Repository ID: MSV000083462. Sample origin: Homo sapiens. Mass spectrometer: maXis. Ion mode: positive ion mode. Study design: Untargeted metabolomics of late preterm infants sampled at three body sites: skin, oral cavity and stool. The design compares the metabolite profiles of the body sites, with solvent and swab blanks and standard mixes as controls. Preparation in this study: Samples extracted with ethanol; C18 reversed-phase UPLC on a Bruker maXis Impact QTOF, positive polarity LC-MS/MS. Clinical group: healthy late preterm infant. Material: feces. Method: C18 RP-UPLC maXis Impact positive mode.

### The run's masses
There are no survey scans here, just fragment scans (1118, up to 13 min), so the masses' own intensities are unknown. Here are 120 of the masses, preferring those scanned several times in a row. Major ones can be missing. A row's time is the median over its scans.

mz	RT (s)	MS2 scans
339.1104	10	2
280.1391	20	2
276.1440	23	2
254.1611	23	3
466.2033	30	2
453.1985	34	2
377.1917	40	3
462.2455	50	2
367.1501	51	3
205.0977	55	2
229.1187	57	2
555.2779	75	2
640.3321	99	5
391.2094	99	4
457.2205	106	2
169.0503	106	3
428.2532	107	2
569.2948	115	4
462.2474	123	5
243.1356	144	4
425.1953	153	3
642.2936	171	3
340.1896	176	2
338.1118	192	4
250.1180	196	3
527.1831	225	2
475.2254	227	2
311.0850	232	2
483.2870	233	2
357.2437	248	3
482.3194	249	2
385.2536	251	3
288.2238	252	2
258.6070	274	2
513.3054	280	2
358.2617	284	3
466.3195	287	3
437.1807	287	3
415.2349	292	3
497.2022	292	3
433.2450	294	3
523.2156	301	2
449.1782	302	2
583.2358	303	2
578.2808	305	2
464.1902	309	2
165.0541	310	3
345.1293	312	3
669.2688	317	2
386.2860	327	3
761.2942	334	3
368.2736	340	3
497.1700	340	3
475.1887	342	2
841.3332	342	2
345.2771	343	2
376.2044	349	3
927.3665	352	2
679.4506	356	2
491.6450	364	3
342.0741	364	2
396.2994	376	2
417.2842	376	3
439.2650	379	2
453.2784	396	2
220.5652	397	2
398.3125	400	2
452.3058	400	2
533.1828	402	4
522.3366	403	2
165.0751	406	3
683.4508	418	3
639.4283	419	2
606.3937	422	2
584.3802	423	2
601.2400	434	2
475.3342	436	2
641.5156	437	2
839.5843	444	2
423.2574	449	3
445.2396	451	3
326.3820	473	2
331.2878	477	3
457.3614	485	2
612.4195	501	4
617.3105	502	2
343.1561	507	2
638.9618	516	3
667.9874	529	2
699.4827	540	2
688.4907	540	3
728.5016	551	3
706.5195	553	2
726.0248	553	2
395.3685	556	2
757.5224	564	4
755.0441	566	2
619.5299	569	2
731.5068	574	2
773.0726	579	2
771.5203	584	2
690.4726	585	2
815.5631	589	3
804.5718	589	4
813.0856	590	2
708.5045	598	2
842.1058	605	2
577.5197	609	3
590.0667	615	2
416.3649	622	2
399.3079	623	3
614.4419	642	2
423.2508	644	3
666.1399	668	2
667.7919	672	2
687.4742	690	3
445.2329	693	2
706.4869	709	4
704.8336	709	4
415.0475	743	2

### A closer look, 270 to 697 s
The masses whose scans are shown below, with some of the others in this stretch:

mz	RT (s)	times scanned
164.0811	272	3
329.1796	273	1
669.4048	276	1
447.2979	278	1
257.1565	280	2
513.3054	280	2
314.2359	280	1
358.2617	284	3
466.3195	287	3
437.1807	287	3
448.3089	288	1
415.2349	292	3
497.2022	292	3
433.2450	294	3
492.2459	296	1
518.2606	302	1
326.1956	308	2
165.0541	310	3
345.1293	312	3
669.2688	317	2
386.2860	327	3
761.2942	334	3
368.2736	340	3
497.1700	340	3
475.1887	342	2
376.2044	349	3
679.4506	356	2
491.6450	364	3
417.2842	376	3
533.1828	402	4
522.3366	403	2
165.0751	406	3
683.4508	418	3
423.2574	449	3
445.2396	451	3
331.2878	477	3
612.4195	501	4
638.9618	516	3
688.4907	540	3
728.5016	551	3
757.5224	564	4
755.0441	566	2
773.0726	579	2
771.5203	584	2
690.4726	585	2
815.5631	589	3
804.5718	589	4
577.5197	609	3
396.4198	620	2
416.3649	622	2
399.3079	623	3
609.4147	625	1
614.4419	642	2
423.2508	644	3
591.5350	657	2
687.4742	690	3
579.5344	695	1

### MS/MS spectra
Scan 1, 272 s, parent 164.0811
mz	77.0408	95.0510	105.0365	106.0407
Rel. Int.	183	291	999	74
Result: Ion formula probably C10H11O2+. What was isolated is the M+1 isotope of that ion.

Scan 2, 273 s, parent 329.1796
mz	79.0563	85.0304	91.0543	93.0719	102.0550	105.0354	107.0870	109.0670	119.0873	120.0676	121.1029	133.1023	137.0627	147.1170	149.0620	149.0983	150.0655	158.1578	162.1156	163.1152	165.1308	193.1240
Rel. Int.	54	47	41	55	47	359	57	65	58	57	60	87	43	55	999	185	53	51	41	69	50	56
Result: Ion formula probably C20H25O4+. This scan alone may not settle the call. (p = 0.65).
Fragment ions:
193.1240 C12H17O2+ (loss of C8H8O2)
149.0983 C10H13O+ (loss of C10H12O3)
149.0620 C9H9O2+ (loss of C11H16O2)
147.1170 C11H15+ (loss of C9H10O4)
133.1023 C10H13+ (loss of C10H12O4)
121.1029 C9H13+
119.0873 C9H11+
109.0670 C7H9O+
107.0870 C8H11+
105.0354 C7H5O+
93.0719 C7H9+
91.0543 C7H7+
85.0304 C4H5O2+
79.0563 C6H7+

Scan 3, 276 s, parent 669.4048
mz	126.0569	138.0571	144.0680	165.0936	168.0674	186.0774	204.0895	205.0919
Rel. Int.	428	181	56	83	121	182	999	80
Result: Ion formula probably C34H57N2O11+. (p = 0.65).
Possible structures for C34H56N2O11 [M+H]+ (probability):
CC(=O)NC1C(OC2CCC3(C)C(C2)CC(O)C2C3CC(O)C3(C)C(C(C)CCC(=O)NCC(=O)O)CCC23)OC(CO)C(O)C1O 0.16
something else 0.84
Fragment ions:
186.0774 C8H12NO4+
168.0674 C8H10NO3+
138.0571 C7H8NO2+
126.0569 C6H8NO2+

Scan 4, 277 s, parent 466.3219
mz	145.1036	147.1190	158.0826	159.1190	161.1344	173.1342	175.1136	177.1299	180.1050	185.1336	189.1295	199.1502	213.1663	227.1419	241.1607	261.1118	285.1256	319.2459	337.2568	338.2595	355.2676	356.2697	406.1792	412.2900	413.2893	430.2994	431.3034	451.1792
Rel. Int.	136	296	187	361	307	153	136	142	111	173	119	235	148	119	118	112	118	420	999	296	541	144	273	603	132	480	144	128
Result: glycohyocholic acid, CC(CCC(=O)NCC(=O)O)C1CCC2C3C(O)C(O)C4CC(O)CCC4(C)C3CCC12C or a close isomer (C26H43NO6, [M+H]+). (p = 0.91). Likely class: Steroids and steroid derivatives.
Possible structures for C26H43NO6 [M+H]+ (probability):
glycohyocholic acid, CC(CCC(=O)NCC(=O)O)C1CCC2C3C(O)C(O)C4CC(O)CCC4(C)C3CCC12C 0.24
CC(CCC(=O)NCC(=O)O)C1CCC2C3(O)CCC4CC(O)CCC4(C)C3CC(O)C12C 0.05
CC(CCC(=O)NCC(=O)O)C1CCC2C3CC(O)C4(O)CC(O)CCC4(C)C3CCC12C 0.04
something else 0.67
Fragment ions:
430.2994 C26H40NO4+ (loss of 2 H2O)
413.2893 C23H41O6+ (loss of C3H3N)
412.2900 C26H38NO3+ (loss of 3 H2O)
355.2676 C24H35O2+
241.1607 C17H21O+
227.1419 C16H19O+
213.1663 C16H21+
199.1502 C15H19+
189.1295 C13H17O+
185.1336 C14H17+
177.1299 C12H17O+
175.1136 C12H15O+
173.1342 C13H17+
161.1344 C12H17+
159.1190 C12H15+
158.0826 C7H12NO3+
147.1190 C11H15+

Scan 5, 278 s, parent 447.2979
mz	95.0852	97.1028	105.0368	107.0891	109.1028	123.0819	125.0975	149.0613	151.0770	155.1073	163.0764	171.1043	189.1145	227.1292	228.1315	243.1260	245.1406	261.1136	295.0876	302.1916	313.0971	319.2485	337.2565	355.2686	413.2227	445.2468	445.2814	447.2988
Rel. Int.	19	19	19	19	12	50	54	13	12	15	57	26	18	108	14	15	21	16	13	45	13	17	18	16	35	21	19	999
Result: Small ions: 109.1028 C8H13+, 97.1028 C7H13+. Formula: undetermined. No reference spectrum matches.

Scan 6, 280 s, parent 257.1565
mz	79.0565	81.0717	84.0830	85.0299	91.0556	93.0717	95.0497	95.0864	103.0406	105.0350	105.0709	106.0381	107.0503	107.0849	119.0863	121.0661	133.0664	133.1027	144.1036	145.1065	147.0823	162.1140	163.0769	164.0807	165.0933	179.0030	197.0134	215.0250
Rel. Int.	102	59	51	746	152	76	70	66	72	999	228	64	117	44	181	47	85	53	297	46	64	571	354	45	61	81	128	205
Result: Ion formula C17H21O2+; adduct and structure open. This scan alone may not settle the call. (p = 0.92).
Fragment ions:
165.0933 C10H13O2+ (loss of C7H8)
163.0769 C10H11O2+ (loss of C7H10)
147.0823 C10H11O+ (loss of C7H10O)
133.1027 C10H13+ (loss of C7H8O2)
133.0664 C9H9O+ (loss of C8H12O)
121.0661 C8H9O+ (loss of C9H12O)
119.0863 C9H11+ (loss of C8H10O2)
107.0849 C8H11+ (loss of C9H10O2)
107.0503 C7H7O+ (loss of C10H14O)
105.0709 C8H9+ (loss of C9H12O2)
105.0350 C7H5O+ (loss of C10H16O)
95.0864 C7H11+ (loss of C10H10O2)
95.0497 C6H7O+ (loss of C11H14O)
93.0717 C7H9+ (loss of C10H12O2)
91.0556 C7H7+ (loss of C10H14O2)
85.0299 C4H5O2+ (loss of C13H16)
81.0717 C6H9+ (loss of C11H12O2)

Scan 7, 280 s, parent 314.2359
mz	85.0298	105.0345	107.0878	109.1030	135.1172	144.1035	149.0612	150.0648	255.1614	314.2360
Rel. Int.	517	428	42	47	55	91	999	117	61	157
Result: Ion formula C17H32NO4+; adduct and structure open. (p = 0.93).
Fragment ions:
314.2360 precursor
255.1614 C14H23O4+ (loss of C3H9N)
149.0612 C9H9O2+
144.1035 C7H14NO2+ (loss of C10H18O2)
135.1172 C10H15+ (loss of C7H17NO4)
109.1030 C8H13+
105.0345 C7H5O+
85.0298 C4H5O2+

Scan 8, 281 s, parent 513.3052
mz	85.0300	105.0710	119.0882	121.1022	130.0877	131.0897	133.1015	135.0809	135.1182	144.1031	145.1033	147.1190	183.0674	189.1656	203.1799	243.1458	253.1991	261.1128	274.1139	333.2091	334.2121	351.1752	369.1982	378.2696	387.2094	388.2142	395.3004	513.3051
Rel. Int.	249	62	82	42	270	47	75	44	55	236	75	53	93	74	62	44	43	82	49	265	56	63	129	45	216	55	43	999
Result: Ion formula probably C26H45N2O6S+. (p = 0.56).
Possible structures for C26H44N2O6S [M+H]+ (probability):
CCCCCCCC=CC=CC=CC(CC(=O)OC(CC(=O)[O-])C[N+](C)(C)C)SCC(N)C(=O)O (in silico) 0.15
something else 0.85
Fragment ions:
513.3051 precursor
395.3004 C24H43O2S+ (loss of C2H2N2O4)
261.1128 C15H17O4+
253.1991 C16H29S+
203.1799 C15H23+
144.1031 C7H14NO2+
135.1182 C10H15+
135.0809 C9H11O+
133.1015 C10H13+
130.0877 C6H12NO2+
121.1022 C9H13+
119.0882 C6H15S+
105.0710 C8H9+
85.0300 C4H5O2+

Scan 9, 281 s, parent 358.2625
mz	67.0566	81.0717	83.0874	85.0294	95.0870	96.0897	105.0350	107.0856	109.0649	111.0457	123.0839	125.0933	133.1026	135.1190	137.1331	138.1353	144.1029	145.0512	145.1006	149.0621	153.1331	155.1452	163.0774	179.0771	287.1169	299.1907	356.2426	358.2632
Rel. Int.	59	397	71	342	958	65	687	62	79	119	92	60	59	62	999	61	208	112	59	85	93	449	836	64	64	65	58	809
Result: Likely formula C19H35NO5 ([M+H]+, ion C19H36NO5+). (p = 0.76).
Fragment ions:
358.2632 precursor
163.0774 C10H11O2+
155.1452 C10H19O+
145.1006 C11H13+
145.0512 C6H9O4+
144.1029 C7H14NO2+
137.1331 C10H17+
135.1190 C10H15+
133.1026 C10H13+
111.0457 C6H7O2+
109.0649 C7H9O+
107.0856 C8H11+
105.0350 C7H5O+
95.0870 C7H11+
85.0294 C4H5O2+
83.0874 C6H11+
81.0717 C6H9+

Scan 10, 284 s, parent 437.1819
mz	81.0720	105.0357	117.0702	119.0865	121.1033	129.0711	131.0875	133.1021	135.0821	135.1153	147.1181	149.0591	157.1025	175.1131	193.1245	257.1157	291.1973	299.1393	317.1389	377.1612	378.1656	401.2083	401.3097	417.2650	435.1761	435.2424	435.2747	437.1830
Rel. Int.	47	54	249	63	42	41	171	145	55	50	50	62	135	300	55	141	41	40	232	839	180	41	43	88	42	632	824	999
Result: Likely formula C20H30O9 ([M+Na]+, ion C20H30NaO9+). (p = 0.97).
Fragment ions:
437.1830 precursor
257.1157 C14H18NaO3+ (loss of C6H12O6)
193.1245 C12H17O2+
175.1131 C12H15O+
157.1025 C12H13+
147.1181 C11H15+
135.0821 C9H11O+
133.1021 C10H13+
131.0875 C10H11+
129.0711 C10H9+
121.1033 C9H13+
119.0865 C9H11+
117.0702 C9H9+
105.0357 C7H5O+
81.0720 C6H9+

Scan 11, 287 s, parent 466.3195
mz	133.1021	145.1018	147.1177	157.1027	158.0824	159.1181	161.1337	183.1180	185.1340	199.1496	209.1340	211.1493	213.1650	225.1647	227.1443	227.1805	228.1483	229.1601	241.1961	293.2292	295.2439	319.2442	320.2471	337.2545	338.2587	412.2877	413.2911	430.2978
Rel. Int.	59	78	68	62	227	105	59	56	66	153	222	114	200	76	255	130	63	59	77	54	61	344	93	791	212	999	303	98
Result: Level 3: C26H43NO6 | [M+H]+ | glycocholic acid or isomer | CC(CCC(=O)NCC(=O)O)C1CCC2C3C(O)CC4CC(O)CCC4(C)C3CC(O)C12C Could also be glycohyocholic acid (CC(CCC(=O)NCC(=O)O)C1CCC2C3C(O)C(O)C4CC(O)CCC4(C)C3CCC12C).
Fragment ions:
412.2877 C26H38NO3+ (loss of 3 H2O)
337.2545 C24H33O+
319.2442 C24H31+
241.1961 C18H25+
229.1601 C16H21O+
227.1805 C17H23+
227.1443 C16H19O+
225.1647 C17H21+
213.1650 C16H21+
211.1493 C16H19+
209.1340 C16H17+
199.1496 C15H19+
185.1340 C14H17+
183.1180 C14H15+
161.1337 C12H17+
159.1181 C12H15+
158.0824 C7H12NO3+
157.1027 C12H13+
147.1177 C11H15+
145.1018 C11H13+
133.1021 C10H13+

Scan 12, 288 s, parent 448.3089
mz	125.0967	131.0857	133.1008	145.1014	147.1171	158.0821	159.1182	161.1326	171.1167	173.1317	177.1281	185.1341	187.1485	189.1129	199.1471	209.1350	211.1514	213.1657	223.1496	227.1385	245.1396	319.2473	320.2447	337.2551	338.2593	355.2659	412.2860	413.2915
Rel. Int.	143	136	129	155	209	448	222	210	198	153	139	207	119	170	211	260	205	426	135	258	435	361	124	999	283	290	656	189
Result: Appears at about the same time as scan 4, and together they fit one molecule, C26H43NO6, as [M+H]+ there and [M+H-H2O]+ here. That would make the ion C26H42NO5+.
Fragment ions:
412.2860 C26H38NO3+ (loss of 2 H2O)
355.2659 C24H35O2+ (loss of C2H7NO3)
337.2551 C24H33O+
320.2447 C16H34NO5+ (loss of C10H8)
319.2473 C17H35O5+ (loss of C9H7N)
245.1396 C12H21O5+
223.1496 C17H19+
213.1657 C16H21+
211.1514 C16H19+
209.1350 C16H17+
199.1471 C15H19+
189.1129 C9H17O4+
187.1485 C14H19+
185.1341 C14H17+
177.1281 C12H17O+
173.1317 C13H17+
171.1167 C13H15+
161.1326 C12H17+
159.1182 C12H15+
158.0821 C7H12NO3+
147.1171 C11H15+
145.1014 C11H13+
133.1008 C10H13+
131.0857 C10H11+
125.0967 C8H13O+

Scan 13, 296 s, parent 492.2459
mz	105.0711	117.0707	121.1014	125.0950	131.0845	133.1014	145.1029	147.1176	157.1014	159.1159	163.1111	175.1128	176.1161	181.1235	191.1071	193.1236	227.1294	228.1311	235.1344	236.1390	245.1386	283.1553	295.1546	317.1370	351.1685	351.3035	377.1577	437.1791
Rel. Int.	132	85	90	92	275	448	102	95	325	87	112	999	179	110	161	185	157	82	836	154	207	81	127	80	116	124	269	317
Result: Likely formula C22H34O11 ([M+NH4]+, ion C22H38NO11+). (p = 0.96).
Fragment ions:
377.1577 C20H25O7+
351.1685 C15H27O9+ (loss of C7H11NO2)
295.1546 C16H23O5+ (loss of C6H15NO6)
283.1553 C15H23O5+
245.1386 C12H21O5+
235.1344 C14H19O3+
227.1294 C12H19O4+
193.1236 C12H17O2+
191.1071 C12H15O2+
181.1235 C11H17O2+
175.1128 C12H15O+
163.1111 C11H15O+
159.1159 C12H15+
157.1014 C12H13+
147.1176 C11H15+
145.1029 C11H13+
133.1014 C10H13+
131.0845 C10H11+
125.0950 C8H13O+
121.1014 C9H13+
117.0707 C9H9+
105.0711 C8H9+

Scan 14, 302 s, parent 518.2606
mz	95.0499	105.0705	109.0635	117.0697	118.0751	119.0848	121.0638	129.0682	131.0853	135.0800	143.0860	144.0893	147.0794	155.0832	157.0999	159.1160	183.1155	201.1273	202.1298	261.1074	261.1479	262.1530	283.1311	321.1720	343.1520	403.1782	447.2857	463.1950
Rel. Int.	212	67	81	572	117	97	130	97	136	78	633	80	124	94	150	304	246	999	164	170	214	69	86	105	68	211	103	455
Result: Likely formula C24H36O11 ([M+NH4]+, ion C24H40NO11+). (p = 0.92).
Fragment ions:
403.1782 C22H27O7+
321.1720 C18H25O5+ (loss of C6H15NO6)
283.1311 C18H19O3+
261.1479 C16H21O3+
201.1273 C14H17O+
183.1155 C14H15+
159.1160 C12H15+
157.0999 C12H13+
147.0794 C10H11O+
143.0860 C11H11+
135.0800 C9H11O+
131.0853 C10H11+
121.0638 C8H9O+
119.0848 C9H11+
117.0697 C9H9+
109.0635 C7H9O+
105.0705 C8H9+
95.0499 C6H7O+

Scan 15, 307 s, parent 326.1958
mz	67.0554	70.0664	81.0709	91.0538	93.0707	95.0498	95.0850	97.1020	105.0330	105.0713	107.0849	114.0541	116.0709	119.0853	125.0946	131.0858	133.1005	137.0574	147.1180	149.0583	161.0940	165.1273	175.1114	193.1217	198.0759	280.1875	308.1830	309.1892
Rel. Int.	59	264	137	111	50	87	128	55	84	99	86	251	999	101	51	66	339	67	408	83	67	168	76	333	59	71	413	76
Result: Likely formula C17H27NO5 ([M+H]+, ion C17H28NO5+). (p = 0.91). Likely class: Carboxylic acids and derivatives.
Fragment ions:
308.1830 C17H26NO4+ (loss of H2O)
198.0759 C9H12NO4+ (loss of C8H16O)
193.1217 C12H17O2+ (loss of C5H11NO3)
175.1114 C12H15O+ (loss of C5H13NO4)
165.1273 C11H17O+ (loss of C6H11NO4)
149.0583 C9H9O2+ (loss of C8H19NO3)
147.1180 C11H15+ (loss of C6H13NO5)
133.1005 C10H13+ (loss of C7H15NO5)
131.0858 C10H11+ (loss of C7H17NO5)
125.0946 C8H13O+
119.0853 C9H11+
116.0709 C5H10NO2+
114.0541 C5H8NO2+
107.0849 C8H11+
105.0713 C8H9+
105.0330 C7H5O+
97.1020 C7H13+
95.0850 C7H11+
95.0498 C6H7O+
93.0707 C7H9+
91.0538 C7H7+
81.0709 C6H9+
70.0664 C4H8N+
67.0554 C5H7+

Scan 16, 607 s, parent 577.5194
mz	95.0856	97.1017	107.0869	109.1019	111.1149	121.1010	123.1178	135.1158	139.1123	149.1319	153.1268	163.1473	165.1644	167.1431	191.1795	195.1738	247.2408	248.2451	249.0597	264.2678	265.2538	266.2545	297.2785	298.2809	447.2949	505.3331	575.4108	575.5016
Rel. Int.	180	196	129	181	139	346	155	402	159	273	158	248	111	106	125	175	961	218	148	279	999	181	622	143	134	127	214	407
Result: Ion formula C37H69O4+; adduct and structure open. (p = 0.99).
Fragment ions:
297.2785 C19H37O2+
265.2538 C18H33O+
247.2408 C18H31+
195.1738 C13H23O+
191.1795 C14H23+
167.1431 C11H19O+
165.1644 C12H21+
163.1473 C12H19+
153.1268 C10H17O+
149.1319 C11H17+
139.1123 C9H15O+
135.1158 C10H15+
123.1178 C9H15+
121.1010 C9H13+
109.1019 C8H13+
107.0869 C8H11+
97.1017 C7H13+
95.0856 C7H11+

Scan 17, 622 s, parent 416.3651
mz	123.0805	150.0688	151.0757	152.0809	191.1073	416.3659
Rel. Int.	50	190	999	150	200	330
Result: Formula candidates: C26H46N3O+, score 0.44. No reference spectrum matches.

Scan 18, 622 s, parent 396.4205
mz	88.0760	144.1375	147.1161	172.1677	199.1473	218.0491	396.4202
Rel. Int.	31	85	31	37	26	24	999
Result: Tentatively N-octadecyloctanamide, CCCCCCCCCCCCCCCCCCNC(=O)CCCCCCC or a related isomer (C26H53NO, [M+H]+).

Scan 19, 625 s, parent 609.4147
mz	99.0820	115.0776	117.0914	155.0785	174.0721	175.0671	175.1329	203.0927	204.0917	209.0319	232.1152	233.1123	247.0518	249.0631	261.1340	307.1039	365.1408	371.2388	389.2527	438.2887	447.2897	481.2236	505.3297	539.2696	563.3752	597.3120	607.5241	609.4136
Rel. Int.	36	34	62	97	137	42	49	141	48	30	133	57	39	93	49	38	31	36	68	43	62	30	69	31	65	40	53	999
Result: Mass differences fit C2H6O to 563.3752. Small ions: 115.0776 C6H11O2+. Formula: undetermined. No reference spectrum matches.

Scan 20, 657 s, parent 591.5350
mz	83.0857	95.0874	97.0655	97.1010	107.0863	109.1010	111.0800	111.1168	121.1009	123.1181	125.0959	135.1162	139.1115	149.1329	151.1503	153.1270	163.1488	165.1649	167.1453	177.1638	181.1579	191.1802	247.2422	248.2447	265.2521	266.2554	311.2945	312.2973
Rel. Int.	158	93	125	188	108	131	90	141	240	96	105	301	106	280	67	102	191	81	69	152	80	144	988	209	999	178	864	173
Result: Ion formula C38H71O4+; adduct and structure open. (p = 0.94). Likely class: Fatty Acyls.
Fragment ions:
311.2945 C20H39O2+
265.2521 C18H33O+
247.2422 C18H31+
191.1802 C14H23+
181.1579 C12H21O+
177.1638 C13H21+
167.1453 C11H19O+
165.1649 C12H21+
163.1488 C12H19+
153.1270 C10H17O+
151.1503 C11H19+
149.1329 C11H17+
139.1115 C9H15O+
135.1162 C10H15+
125.0959 C8H13O+
123.1181 C9H15+
121.1009 C9H13+
111.1168 C8H15+
111.0800 C7H11O+
109.1010 C8H13+
107.0863 C8H11+
97.1010 C7H13+
97.0655 C6H9O+
95.0874 C7H11+
83.0857 C6H11+

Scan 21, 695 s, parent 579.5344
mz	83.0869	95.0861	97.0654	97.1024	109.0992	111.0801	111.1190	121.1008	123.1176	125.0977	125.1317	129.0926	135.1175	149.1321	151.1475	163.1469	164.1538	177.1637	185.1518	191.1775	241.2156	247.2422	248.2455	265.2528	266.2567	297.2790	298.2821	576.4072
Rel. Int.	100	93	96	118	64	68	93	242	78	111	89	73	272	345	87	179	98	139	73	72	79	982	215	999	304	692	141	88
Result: Ion formula probably C37H71O4+. (p = 0.61).
Fragment ions:
297.2790 C19H37O2+
265.2528 C18H33O+
247.2422 C18H31+
241.2156 C15H29O2+
177.1637 C13H21+
163.1469 C12H19+
151.1475 C11H19+
149.1321 C11H17+
135.1175 C10H15+
129.0926 C7H13O2+
125.1317 C9H17+
125.0977 C8H13O+
123.1176 C9H15+
121.1008 C9H13+
111.1190 C8H15+
111.0801 C7H11O+
97.1024 C7H13+
97.0654 C6H9O+
95.0861 C7H11+
83.0869 C6H11+

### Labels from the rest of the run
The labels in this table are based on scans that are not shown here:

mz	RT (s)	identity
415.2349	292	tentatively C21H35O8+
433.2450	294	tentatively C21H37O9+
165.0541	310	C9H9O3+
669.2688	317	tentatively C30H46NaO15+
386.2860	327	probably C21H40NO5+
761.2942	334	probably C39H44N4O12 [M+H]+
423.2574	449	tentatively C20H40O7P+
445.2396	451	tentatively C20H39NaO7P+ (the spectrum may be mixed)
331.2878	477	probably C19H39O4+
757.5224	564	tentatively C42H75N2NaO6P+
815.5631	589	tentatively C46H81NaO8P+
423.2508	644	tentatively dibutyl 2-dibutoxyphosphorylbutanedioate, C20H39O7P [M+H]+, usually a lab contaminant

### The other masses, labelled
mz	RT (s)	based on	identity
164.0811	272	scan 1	perhaps an isotope peak of C10H11O2+
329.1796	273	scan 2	tentatively C20H25O4+
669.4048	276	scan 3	tentatively C34H57N2O11+
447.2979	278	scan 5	unknown
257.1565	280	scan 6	probably C17H21O2+
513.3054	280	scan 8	tentatively C26H45N2O6S+
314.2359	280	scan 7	C17H32NO4+
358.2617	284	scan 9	probably C19H35NO5 [M+H]+
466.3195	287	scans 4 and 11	glycohyocholic acid or an isomer, C26H43NO6 [M+H]+
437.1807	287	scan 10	probably C20H30O9 [M+Na]+
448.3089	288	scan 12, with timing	probably [M+H-H2O]+ of the molecule that gives 466.3195 (glycohyocholic acid or an isomer)
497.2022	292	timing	probably [M+Na]+ of the molecule that gives 492.2459 (C22H34O11)
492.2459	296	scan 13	probably C22H34O11 [M+NH4]+
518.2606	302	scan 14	probably C24H36O11 [M+NH4]+
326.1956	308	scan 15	probably C17H27NO5 [M+H]+
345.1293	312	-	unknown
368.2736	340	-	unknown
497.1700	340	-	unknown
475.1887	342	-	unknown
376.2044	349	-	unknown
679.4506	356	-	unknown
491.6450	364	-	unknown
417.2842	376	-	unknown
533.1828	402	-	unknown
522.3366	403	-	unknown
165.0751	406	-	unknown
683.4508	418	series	probably a PEG-type polymer or detergent, one of a series 44.026 Da apart in neutral mass
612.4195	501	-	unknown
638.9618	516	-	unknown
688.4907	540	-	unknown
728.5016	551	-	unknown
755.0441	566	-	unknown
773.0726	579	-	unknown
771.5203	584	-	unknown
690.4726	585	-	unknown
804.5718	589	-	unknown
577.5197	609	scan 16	C37H69O4+
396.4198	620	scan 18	tentatively N-octadecyloctanamide or an isomer, C26H53NO [M+H]+
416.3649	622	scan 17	unknown
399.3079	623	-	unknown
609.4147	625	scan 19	unknown
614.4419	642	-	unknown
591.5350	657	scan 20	C38H71O4+
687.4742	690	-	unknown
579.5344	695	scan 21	tentatively C37H71O4+

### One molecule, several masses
- At 287 s, 2 masses probably come from one molecule, glycohyocholic acid or an isomer (C26H43NO6): 466.3195 [M+H]+ and 448.3089 [M+H-H2O]+.
- At 296 s, 2 masses probably come from one molecule, C22H34O11: 492.2459 [M+NH4]+ and 497.2022 [M+Na]+.